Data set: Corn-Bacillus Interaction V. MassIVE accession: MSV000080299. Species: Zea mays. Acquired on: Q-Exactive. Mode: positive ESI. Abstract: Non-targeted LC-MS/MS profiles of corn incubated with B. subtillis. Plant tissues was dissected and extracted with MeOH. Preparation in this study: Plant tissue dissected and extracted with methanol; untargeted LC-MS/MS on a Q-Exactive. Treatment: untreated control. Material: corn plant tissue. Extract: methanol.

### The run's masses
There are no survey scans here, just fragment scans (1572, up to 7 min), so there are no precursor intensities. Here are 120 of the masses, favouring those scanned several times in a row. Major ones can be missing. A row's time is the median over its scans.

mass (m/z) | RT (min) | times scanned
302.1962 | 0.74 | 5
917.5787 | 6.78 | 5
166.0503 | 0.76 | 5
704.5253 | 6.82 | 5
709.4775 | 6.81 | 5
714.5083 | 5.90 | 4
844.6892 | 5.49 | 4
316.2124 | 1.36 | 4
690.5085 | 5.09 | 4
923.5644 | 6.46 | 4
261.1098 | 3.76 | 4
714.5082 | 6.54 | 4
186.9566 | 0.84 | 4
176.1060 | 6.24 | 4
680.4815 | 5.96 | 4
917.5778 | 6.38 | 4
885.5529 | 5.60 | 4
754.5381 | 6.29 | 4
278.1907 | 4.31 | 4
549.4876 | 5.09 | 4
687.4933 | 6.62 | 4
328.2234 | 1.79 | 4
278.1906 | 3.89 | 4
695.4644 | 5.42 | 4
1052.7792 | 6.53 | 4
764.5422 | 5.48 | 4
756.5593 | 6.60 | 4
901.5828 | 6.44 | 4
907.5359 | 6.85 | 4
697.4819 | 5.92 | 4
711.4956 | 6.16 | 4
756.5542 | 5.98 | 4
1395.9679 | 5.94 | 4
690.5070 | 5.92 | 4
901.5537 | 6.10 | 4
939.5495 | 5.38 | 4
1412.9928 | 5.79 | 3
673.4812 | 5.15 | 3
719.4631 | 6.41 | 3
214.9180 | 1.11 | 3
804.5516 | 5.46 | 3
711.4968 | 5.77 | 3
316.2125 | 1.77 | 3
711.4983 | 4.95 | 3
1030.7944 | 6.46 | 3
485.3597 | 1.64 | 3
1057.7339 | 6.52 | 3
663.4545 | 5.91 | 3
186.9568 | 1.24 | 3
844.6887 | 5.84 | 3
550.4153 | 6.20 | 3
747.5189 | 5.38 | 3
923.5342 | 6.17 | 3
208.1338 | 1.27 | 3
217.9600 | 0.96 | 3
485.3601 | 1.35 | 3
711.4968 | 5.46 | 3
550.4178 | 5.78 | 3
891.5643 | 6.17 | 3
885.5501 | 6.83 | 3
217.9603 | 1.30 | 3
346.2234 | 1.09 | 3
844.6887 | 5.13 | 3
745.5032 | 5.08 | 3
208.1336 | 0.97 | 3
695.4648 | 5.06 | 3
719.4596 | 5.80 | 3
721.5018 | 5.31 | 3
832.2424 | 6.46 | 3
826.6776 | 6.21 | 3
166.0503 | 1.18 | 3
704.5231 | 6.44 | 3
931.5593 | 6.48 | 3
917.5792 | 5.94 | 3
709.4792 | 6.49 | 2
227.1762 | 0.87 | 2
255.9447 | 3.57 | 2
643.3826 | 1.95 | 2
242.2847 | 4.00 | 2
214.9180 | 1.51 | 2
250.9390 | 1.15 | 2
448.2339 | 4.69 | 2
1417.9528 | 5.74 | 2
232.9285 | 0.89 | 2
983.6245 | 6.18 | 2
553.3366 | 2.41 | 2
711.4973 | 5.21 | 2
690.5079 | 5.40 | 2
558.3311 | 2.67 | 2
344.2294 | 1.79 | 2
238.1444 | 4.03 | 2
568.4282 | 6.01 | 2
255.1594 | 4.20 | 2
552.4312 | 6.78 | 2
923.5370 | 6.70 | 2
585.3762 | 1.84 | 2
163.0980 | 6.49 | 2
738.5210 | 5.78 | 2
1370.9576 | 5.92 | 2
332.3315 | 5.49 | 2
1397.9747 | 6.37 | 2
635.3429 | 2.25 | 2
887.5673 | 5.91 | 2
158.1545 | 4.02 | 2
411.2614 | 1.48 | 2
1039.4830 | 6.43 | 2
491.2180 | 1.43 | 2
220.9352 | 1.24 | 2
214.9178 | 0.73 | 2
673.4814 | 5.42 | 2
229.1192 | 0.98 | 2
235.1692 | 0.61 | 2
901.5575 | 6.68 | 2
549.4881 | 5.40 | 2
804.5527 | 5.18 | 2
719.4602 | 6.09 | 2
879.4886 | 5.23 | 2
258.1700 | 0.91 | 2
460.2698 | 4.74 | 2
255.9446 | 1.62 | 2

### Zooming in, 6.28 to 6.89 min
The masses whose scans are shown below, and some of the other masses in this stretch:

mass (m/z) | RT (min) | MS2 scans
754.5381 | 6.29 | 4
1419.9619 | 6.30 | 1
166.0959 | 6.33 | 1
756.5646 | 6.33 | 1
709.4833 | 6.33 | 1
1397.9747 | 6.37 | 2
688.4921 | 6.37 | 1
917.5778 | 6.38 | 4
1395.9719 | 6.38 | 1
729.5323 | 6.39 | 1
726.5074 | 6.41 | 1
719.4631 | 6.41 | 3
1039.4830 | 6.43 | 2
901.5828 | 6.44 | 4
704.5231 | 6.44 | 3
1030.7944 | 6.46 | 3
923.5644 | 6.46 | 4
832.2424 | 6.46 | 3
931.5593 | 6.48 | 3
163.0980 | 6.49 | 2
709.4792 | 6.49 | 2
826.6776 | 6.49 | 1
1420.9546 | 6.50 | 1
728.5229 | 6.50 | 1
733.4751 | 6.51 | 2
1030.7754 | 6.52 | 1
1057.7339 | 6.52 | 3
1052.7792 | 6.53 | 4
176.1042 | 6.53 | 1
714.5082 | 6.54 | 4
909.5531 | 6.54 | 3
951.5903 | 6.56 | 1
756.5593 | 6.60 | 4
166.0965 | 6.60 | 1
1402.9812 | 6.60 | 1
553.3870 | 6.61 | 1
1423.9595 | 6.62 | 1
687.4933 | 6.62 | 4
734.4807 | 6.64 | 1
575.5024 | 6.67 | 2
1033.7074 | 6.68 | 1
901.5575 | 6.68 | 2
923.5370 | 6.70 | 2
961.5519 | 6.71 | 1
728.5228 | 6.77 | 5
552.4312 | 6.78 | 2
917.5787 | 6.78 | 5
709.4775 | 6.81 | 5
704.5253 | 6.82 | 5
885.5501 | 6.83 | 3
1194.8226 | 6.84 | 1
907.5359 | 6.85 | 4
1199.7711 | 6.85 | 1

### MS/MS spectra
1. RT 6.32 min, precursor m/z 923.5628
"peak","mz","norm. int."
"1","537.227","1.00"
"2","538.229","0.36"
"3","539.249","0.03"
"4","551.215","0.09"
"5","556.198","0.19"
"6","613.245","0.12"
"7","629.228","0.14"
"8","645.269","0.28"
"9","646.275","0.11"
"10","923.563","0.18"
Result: Tentative composition C56H76N4NaO6+. Another ion of the same compound would help confirm this.
Fragment ions:
  551.215 C31H32N2NaO6+
  556.198 C33H29N2NaO5+•
  613.245 C35H34N4NaO5+
  923.563 precursor

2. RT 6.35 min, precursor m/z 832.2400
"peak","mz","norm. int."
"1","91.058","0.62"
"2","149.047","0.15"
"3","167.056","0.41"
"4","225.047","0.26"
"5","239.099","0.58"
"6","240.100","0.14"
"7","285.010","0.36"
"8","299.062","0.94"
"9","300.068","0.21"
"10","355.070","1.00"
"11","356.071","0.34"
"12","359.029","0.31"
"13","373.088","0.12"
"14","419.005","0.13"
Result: Likely siloxane background ion.

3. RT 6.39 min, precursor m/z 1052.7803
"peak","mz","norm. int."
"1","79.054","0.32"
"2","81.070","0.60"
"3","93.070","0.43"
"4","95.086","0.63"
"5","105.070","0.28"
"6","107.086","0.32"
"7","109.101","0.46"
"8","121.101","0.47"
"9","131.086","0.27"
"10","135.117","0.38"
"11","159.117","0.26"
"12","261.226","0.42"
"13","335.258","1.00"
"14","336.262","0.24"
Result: Low-mass fragments fit 159.117 C12H15+, 135.117 C10H15+, 131.086 C10H11+, 121.101 C9H13+, 109.101 C8H13+, 107.086 C8H11+, 105.070 C8H9+, 95.086 C7H11+, 93.070 C7H9+, 81.070 C6H9+, 79.054 C6H7+.

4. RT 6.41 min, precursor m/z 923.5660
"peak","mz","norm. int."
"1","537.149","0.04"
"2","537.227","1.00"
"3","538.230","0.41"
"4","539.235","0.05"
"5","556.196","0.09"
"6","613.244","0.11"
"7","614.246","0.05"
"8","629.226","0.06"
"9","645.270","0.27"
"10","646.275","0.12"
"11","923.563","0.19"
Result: Tentative composition C56H76N4NaO6+. Another ion of the same compound would help confirm this.
Fragment ions:
  613.244 C35H34N4NaO5+
  923.563 precursor

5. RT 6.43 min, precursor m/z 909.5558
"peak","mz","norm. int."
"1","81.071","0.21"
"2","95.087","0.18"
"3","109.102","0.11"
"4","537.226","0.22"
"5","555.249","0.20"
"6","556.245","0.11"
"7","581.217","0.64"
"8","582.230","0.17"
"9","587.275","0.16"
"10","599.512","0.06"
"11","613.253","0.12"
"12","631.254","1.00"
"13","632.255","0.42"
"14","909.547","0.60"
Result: Tentative composition C55H74N4NaO6+. Another ion of the same compound would help confirm this.
Fragment ions:
  81.071 C6H9+
  95.087 C7H11+
  109.102 C8H13+
  581.217 C34H30N4NaO4+
  587.275 C37H40NaO5+
  613.253 C36H36N3NaO5+•
  909.547 precursor

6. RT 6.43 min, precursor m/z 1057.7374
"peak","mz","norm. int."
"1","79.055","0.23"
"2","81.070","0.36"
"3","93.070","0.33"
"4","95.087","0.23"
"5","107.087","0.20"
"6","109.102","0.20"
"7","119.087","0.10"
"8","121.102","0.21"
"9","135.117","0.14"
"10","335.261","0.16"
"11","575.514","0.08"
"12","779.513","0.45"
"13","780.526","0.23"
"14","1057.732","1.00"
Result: Low-mass fragments fit 135.117 C10H15+, 121.102 C9H13+, 109.102 C8H13+, 107.087 C8H11+, 95.087 C7H11+, 93.070 C7H9+, 81.070 C6H9+, 79.055 C6H7+.

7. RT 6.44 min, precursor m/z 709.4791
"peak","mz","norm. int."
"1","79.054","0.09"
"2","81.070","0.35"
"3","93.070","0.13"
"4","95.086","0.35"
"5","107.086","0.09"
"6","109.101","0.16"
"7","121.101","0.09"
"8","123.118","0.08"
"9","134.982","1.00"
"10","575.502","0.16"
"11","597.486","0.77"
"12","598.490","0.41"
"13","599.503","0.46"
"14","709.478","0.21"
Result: C38H71NaO8P+; most likely C38H71O8P as [M+Na]+. No structure assigned. Likely class: Glycerophospholipids.
Fragment ions:
  79.054 C6H7+
  81.070 C6H9+
  93.070 C7H9+
  95.086 C7H11+
  107.086 C8H11+
  109.101 C8H13+
  121.101 C9H13+
  134.982 CH5NaO4P+
  599.503 C37H68NaO4+
  709.478 precursor

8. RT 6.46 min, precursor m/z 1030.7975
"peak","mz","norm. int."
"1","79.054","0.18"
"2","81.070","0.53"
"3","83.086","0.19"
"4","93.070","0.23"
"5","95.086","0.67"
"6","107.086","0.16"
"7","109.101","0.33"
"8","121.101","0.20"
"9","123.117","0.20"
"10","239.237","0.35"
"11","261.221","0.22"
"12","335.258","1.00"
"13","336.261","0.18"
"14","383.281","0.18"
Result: Low-mass fragments fit 123.117 C9H15+, 121.101 C9H13+, 109.101 C8H13+, 107.086 C8H11+, 95.086 C7H11+, 93.070 C7H9+, 83.086 C6H11+, 81.070 C6H9+, 79.054 C6H7+.

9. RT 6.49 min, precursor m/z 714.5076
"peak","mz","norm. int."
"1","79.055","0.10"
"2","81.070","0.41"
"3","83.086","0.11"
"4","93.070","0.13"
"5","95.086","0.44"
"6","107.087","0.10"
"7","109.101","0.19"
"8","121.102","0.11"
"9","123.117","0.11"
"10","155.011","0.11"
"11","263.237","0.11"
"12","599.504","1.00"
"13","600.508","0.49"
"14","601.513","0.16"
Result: Tentative composition C39H73NO8P+.
Fragment ions:
  79.055 C6H7+
  81.070 C6H9+
  83.086 C6H11+
  93.070 C7H9+
  95.086 C7H11+
  107.087 C8H11+
  109.101 C8H13+
  121.102 C9H13+
  123.117 C9H15+
  155.011 C3H8O5P+
  263.237 C18H31O+

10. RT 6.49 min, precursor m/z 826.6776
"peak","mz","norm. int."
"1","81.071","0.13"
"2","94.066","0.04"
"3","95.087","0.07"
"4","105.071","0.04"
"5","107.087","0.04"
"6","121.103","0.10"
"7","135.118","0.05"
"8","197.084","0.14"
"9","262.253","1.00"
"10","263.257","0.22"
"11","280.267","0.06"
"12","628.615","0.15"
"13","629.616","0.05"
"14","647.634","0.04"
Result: C48H92NO9+; most likely C48H91NO9 as [M+H]+. No structure assigned. Likely class: Sphingolipids.
Fragment ions:
  81.071 C6H9+
  95.087 C7H11+
  197.084 C13H11NO+•
  262.253 C18H32N+
  628.615 C43H80O2+•
  647.634 C43H83O3+

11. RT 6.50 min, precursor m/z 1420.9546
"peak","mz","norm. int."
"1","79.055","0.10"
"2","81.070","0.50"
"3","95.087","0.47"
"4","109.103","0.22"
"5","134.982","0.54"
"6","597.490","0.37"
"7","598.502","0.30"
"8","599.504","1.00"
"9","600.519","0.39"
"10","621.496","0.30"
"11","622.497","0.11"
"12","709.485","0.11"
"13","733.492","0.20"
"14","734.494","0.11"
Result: Low-mass fragments fit 95.087 C7H11+, 81.070 C6H9+, 79.055 C6H7+.

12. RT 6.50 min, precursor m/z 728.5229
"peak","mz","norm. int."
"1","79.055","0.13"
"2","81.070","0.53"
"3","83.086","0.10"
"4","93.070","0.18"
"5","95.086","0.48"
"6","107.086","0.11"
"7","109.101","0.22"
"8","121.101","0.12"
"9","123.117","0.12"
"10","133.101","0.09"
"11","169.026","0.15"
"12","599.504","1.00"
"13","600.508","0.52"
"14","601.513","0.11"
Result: Likely CCCCCC=CCC=CCCCCCCCC(=O)OCC(COP(=O)(O)OC)OC(=O)CCCCCCCC=CCC=CCCCCC or a close isomer (C40H71O8P, [M+NH4]+).
Fragment ions:
  79.055 C6H7+
  81.070 C6H9+
  83.086 C6H11+
  93.070 C7H9+
  95.086 C7H11+
  107.086 C8H11+
  109.101 C8H13+
  121.101 C9H13+
  123.117 C9H15+
  133.101 C10H13+
  169.026 C4H10O5P+
  599.504 C39H67O4+

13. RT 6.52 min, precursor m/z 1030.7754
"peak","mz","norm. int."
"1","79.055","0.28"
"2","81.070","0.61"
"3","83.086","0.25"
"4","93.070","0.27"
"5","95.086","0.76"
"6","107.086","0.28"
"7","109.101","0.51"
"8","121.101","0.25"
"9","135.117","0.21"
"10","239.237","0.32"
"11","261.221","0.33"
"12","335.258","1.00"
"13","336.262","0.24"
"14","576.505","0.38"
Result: Low-mass fragments fit 135.117 C10H15+, 121.101 C9H13+, 109.101 C8H13+, 107.086 C8H11+, 95.086 C7H11+, 93.070 C7H9+, 83.086 C6H11+, 81.070 C6H9+, 79.055 C6H7+.

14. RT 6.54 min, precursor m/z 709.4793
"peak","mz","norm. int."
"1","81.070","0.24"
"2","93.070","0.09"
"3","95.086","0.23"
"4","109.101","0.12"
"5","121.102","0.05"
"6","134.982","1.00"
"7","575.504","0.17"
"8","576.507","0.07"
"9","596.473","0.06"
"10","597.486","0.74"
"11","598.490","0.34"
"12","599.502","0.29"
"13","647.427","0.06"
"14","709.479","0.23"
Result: C38H71NaO8P+; most likely C38H71O8P as [M+Na]+. No structure assigned.
Fragment ions:
  81.070 C6H9+
  93.070 C7H9+
  95.086 C7H11+
  109.101 C8H13+
  121.102 C9H13+
  134.982 CH5NaO4P+
  599.502 C37H68NaO4+
  709.479 precursor

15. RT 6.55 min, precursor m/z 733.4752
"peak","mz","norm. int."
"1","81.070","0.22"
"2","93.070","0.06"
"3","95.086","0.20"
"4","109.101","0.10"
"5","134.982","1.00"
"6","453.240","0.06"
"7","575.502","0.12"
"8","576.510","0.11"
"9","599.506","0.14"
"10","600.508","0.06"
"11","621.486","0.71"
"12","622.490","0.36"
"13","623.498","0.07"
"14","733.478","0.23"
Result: Tentatively CCCCCC=CCC=CCCCCCCCC(=O)OCC(COP(=O)(O)OC)OC(=O)CCCCCCCC=CCC=CCCCCC or a related isomer (C40H71O8P, [M+Na]+). A better scan would help confirm this.
Fragment ions:
  81.070 C6H9+
  93.070 C7H9+
  95.086 C7H11+
  109.101 C8H13+
  134.982 CH5NaO4P+
  599.506 C39H67O4+
  733.478 precursor

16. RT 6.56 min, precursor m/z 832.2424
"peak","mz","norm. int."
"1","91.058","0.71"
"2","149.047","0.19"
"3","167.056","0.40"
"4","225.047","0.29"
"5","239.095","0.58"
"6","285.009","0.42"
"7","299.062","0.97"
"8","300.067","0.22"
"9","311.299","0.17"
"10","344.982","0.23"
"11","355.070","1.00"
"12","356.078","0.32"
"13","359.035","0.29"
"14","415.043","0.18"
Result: Likely siloxane background ion.

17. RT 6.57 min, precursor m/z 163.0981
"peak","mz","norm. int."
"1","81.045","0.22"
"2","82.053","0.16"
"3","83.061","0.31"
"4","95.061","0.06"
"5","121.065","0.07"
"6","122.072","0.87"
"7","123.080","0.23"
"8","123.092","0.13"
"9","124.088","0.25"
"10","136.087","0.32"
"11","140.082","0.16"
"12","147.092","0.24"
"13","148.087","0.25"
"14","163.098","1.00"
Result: Composition C8H11N4+; not identified further.
Fragment ions:
  81.045 C4H5N2+ loss of C4H6N2
  83.061 C4H7N2+ loss of C4H4N2
  95.061 C5H7N2+ loss of C3H4N2
  122.072 C6H8N3+ loss of C2H3N
  123.080 C6H9N3+•
  123.092 C7H11N2+ loss of CN2
  136.087 C7H10N3+ loss of HCN
  163.098 precursor

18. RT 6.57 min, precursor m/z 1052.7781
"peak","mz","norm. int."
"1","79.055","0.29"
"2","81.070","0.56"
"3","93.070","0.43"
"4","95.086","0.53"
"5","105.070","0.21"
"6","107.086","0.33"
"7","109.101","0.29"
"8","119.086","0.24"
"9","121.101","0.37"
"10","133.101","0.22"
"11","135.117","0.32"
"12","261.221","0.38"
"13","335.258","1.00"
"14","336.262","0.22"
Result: Low-mass fragments fit 135.117 C10H15+, 133.101 C10H13+, 121.101 C9H13+, 119.086 C9H11+, 109.101 C8H13+, 107.086 C8H11+, 105.070 C8H9+, 95.086 C7H11+, 93.070 C7H9+, 81.070 C6H9+, 79.055 C6H7+.

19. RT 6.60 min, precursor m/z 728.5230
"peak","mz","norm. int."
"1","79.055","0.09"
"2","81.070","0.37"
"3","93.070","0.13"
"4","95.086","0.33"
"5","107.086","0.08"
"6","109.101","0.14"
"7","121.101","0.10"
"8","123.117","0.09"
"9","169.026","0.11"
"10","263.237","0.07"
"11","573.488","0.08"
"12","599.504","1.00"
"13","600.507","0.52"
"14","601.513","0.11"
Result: Likely CCCCCC=CCC=CCCCCCCCC(=O)OCC(COP(=O)(O)OC)OC(=O)CCCCCCCC=CCC=CCCCCC or a close isomer (C40H71O8P, [M+NH4]+).
Fragment ions:
  79.055 C6H7+
  81.070 C6H9+
  93.070 C7H9+
  95.086 C7H11+
  107.086 C8H11+
  109.101 C8H13+
  121.101 C9H13+
  123.117 C9H15+
  169.026 C4H10O5P+
  263.237 C18H31O+
  573.488 C37H65O4+
  599.504 C39H67O4+

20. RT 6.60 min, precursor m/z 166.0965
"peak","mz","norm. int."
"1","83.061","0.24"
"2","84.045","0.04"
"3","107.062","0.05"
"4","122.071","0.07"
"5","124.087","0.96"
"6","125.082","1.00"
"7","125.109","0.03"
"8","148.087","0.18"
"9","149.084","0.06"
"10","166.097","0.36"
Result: C8H12N3O+; most likely C8H11N3O as [M+H]+. No structure assigned.
Fragment ions:
  83.061 C4H7N2+ loss of C4H5NO
  122.071 C6H8N3+ loss of C2H4O
  124.087 C6H10N3+ loss of C2H2O
  148.087 C8H10N3+ loss of H2O
  166.097 precursor
Ranked candidates for C8H11N3O [M+H]+:
  9% N-(2,5-dimethylpyrimidin-4-yl)acetamide, CC(=O)Nc1nc(C)ncc1C (in silico)
  4% CC(=O)Nc1cnc(C)nc1C (in silico)
  4% CC(=O)Nc1nc(C)cnc1C (in silico)
  83% none of these

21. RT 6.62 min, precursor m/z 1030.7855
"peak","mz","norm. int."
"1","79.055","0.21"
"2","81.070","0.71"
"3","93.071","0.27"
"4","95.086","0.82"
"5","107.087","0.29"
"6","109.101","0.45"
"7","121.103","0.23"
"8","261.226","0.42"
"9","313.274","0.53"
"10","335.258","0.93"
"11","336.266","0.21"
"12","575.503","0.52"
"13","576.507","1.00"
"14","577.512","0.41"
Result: Low-mass fragments fit 109.101 C8H13+, 95.086 C7H11+, 93.071 C7H9+, 81.070 C6H9+, 79.055 C6H7+.

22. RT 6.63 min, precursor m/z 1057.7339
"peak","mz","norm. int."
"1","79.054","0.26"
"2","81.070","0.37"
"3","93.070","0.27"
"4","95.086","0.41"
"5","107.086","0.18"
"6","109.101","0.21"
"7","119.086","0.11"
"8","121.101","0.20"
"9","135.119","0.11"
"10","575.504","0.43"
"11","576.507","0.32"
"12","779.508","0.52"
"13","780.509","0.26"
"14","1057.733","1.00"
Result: Low-mass fragments fit 121.101 C9H13+, 119.086 C9H11+, 109.101 C8H13+, 107.086 C8H11+, 95.086 C7H11+, 93.070 C7H9+, 81.070 C6H9+, 79.054 C6H7+.

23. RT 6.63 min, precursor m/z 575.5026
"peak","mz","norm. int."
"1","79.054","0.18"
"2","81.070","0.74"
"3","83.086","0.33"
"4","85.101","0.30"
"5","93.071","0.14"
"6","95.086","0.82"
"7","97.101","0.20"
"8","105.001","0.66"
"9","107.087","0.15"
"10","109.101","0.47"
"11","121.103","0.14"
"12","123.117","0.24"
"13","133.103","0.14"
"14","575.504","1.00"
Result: Tentative composition C37H67O4+. This spectrum alone may not be enough to confirm it.
Fragment ions:
  79.054 C6H7+
  81.070 C6H9+
  83.086 C6H11+
  85.101 C6H13+
  93.071 C7H9+
  95.086 C7H11+
  97.101 C7H13+
  109.101 C8H13+
  123.117 C9H15+
  575.504 precursor

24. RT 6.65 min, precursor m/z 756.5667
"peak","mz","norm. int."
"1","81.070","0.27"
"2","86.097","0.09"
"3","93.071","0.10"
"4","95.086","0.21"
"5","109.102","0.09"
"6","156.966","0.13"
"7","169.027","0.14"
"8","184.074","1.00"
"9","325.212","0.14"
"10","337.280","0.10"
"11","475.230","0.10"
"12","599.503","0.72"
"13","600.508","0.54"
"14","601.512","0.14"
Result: Low-mass fragments fit 95.086 C7H11+, 93.071 C7H9+, 86.097 C5H12N+, 81.070 C6H9+.

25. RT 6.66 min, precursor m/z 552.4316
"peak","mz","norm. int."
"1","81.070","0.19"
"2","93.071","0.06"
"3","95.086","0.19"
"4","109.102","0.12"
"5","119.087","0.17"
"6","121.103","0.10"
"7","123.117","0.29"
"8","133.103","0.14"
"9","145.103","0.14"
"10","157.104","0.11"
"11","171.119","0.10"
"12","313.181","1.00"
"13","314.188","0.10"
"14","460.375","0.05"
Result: Low-mass fragments fit 123.117 C9H15+, 95.086 C7H11+, 93.071 C7H9+, 81.070 C6H9+.

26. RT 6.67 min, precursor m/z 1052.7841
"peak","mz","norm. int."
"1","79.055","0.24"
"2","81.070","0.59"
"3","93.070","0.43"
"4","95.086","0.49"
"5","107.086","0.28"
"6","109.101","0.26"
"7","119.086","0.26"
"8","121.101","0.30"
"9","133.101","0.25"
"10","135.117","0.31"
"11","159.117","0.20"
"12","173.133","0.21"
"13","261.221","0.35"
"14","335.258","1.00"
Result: Low-mass fragments fit 173.133 C13H17+, 159.117 C12H15+, 135.117 C10H15+, 133.101 C10H13+, 121.101 C9H13+, 119.086 C9H11+, 109.101 C8H13+, 107.086 C8H11+, 95.086 C7H11+, 93.070 C7H9+, 81.070 C6H9+, 79.055 C6H7+.

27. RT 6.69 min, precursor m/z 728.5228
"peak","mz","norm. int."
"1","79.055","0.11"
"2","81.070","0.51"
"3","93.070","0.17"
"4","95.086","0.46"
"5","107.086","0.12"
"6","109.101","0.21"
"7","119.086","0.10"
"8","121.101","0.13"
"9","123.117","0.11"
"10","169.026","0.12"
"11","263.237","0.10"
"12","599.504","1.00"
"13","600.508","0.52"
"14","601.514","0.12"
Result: Likely CCCCCC=CCC=CCCCCCCCC(=O)OCC(COP(=O)(O)OC)OC(=O)CCCCCCCC=CCC=CCCCCC or a close isomer (C40H71O8P, [M+NH4]+).
Fragment ions:
  79.055 C6H7+
  81.070 C6H9+
  93.070 C7H9+
  95.086 C7H11+
  107.086 C8H11+
  109.101 C8H13+
  119.086 C9H11+
  121.101 C9H13+
  123.117 C9H15+
  169.026 C4H10O5P+
  263.237 C18H31O+
  599.504 C39H67O4+

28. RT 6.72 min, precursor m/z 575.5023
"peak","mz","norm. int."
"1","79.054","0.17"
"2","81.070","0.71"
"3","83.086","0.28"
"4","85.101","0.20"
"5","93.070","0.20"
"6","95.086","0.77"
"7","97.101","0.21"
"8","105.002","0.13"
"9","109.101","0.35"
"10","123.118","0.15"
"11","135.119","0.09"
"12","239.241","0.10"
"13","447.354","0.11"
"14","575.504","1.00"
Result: Ranked ion formulas (unconfirmed): C37H67O4+ 0.24. Low-mass fragments fit 109.101 C8H13+, 97.101 C7H13+, 95.086 C7H11+, 93.070 C7H9+, 85.101 C6H13+, 83.086 C6H11+, 81.070 C6H9+, 79.054 C6H7+.

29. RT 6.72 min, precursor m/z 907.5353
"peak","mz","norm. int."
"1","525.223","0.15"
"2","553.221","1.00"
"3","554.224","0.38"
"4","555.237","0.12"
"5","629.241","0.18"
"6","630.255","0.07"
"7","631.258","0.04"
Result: Tentative composition C55H72N4NaO6+.
Fragment ions:
  630.255 C36H37N3NaO6+
Ranked candidates for C55H72N4O6 [M+Na]+:
  13% Pheophytin-b, C=Cc1c(C)c2cc3nc(c4c5[nH]c(cc6nc(cc1[nH]2)C(C=O)=C6CC)c(C)c5C(=O)C4C(=O)OC)C(CCC(=O)OCC=C(C)CCCC(C)CCCC(C)CCCC(C)C)C3C
  87% none of these

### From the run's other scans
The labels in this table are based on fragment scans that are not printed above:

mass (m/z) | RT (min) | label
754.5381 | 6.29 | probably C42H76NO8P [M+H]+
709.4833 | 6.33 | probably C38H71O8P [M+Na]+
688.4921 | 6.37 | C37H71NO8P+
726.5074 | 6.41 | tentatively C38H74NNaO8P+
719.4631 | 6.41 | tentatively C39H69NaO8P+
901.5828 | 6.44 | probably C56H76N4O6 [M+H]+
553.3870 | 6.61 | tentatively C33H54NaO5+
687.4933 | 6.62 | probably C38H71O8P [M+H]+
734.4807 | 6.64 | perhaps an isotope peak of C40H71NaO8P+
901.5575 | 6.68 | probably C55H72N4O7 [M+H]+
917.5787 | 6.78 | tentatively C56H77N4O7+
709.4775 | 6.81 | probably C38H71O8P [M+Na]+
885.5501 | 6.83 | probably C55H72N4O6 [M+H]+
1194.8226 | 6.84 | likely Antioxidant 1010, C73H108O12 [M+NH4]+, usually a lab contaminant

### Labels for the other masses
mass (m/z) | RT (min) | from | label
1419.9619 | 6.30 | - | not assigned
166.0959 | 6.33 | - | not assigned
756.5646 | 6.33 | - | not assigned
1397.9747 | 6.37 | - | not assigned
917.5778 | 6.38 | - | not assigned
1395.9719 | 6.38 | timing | probably [2M+Na]+ of the molecule that gives 709.4833 (C38H71O8P)
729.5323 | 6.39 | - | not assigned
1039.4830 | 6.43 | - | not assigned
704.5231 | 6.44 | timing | probably [M+NH4]+ of the molecule that gives 709.4792 (C38H71O8P)
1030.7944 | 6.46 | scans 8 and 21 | not assigned
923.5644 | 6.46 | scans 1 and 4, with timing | probably [M+Na]+ of the molecule that gives 901.5828 (C56H76N4O6)
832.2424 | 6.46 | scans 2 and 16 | probably a siloxane background ion
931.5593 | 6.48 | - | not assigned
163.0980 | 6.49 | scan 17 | C8H11N4+
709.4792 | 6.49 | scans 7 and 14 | probably C38H71O8P [M+Na]+
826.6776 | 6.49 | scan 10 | probably C48H91NO9 [M+H]+
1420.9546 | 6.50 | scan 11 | not assigned
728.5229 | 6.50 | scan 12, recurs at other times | likely CCCCCC=CCC=CCCCCCCCC(=O)OCC(COP(=O)(O)OC)OC(=O)CCCCCCCC=CCC=CCCCCC or an isomer, C40H71O8P [M+NH4]+ (perhaps background, or a peak's tail)
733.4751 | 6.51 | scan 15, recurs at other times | tentatively CCCCCC=CCC=CCCCCCCCC(=O)OCC(COP(=O)(O)OC)OC(=O)CCCCCCCC=CCC=CCCCCC or an isomer, C40H71O8P [M+Na]+ (perhaps background, or a peak's tail)
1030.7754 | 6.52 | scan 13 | not assigned
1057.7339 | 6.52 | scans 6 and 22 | not assigned
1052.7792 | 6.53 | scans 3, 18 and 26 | not assigned
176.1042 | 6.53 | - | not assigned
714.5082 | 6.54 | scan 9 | tentatively C39H73NO8P+
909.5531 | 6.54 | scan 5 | tentatively C55H74N4NaO6+
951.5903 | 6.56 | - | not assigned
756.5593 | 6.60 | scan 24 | not assigned
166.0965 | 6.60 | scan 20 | probably C8H11N3O [M+H]+
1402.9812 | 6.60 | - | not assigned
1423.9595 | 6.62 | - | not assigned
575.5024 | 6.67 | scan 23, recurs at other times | tentatively C37H67O4+ (perhaps background, or a peak's tail)
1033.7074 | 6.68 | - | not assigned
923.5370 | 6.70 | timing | probably [M+Na]+ of the molecule that gives 901.5575 (C55H72N4O7)
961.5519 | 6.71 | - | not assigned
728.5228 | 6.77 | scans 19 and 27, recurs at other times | likely CCCCCC=CCC=CCCCCCCCC(=O)OCC(COP(=O)(O)OC)OC(=O)CCCCCCCC=CCC=CCCCCC or an isomer, C40H71O8P [M+NH4]+ (perhaps background, or a peak's tail)
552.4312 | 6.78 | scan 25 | not assigned
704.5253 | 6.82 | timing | probably [M+NH4]+ of the molecule that gives 709.4775 (C38H71O8P)
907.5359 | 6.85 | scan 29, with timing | probably [M+Na]+ of the molecule that gives 885.5501 (C55H72N4O6)
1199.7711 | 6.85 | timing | probably [M+Na]+ of the molecule that gives 1194.8226 (likely Antioxidant 1010), usually a lab contaminant

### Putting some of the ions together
- At 6.33 min, 2 masses probably come from one molecule, C38H71O8P: 709.4833 [M+Na]+ and 1395.9719 [2M+Na]+.
- At 6.44 min, 2 masses probably come from one molecule, C56H76N4O6: 901.5828 [M+H]+ and 923.5644 [M+Na]+.
- At 6.49 min, 2 masses probably come from one molecule, C38H71O8P: 709.4792 [M+Na]+ and 704.5231 [M+NH4]+.
- At 6.68 min, 2 masses probably come from one molecule, C55H72N4O7: 901.5575 [M+H]+ and 923.5370 [M+Na]+.
- At 6.81 min, 2 masses probably come from one molecule, C38H71O8P: 709.4775 [M+Na]+ and 704.5253 [M+NH4]+.
- At 6.83 min, 2 masses probably come from one molecule, C55H72N4O6: 885.5501 [M+H]+ and 907.5359 [M+Na]+.
- At 6.84 min, 2 masses probably come from one molecule, likely Antioxidant 1010 (C73H108O12), usually a lab contaminant: 1194.8226 [M+NH4]+ and 1199.7711 [M+Na]+.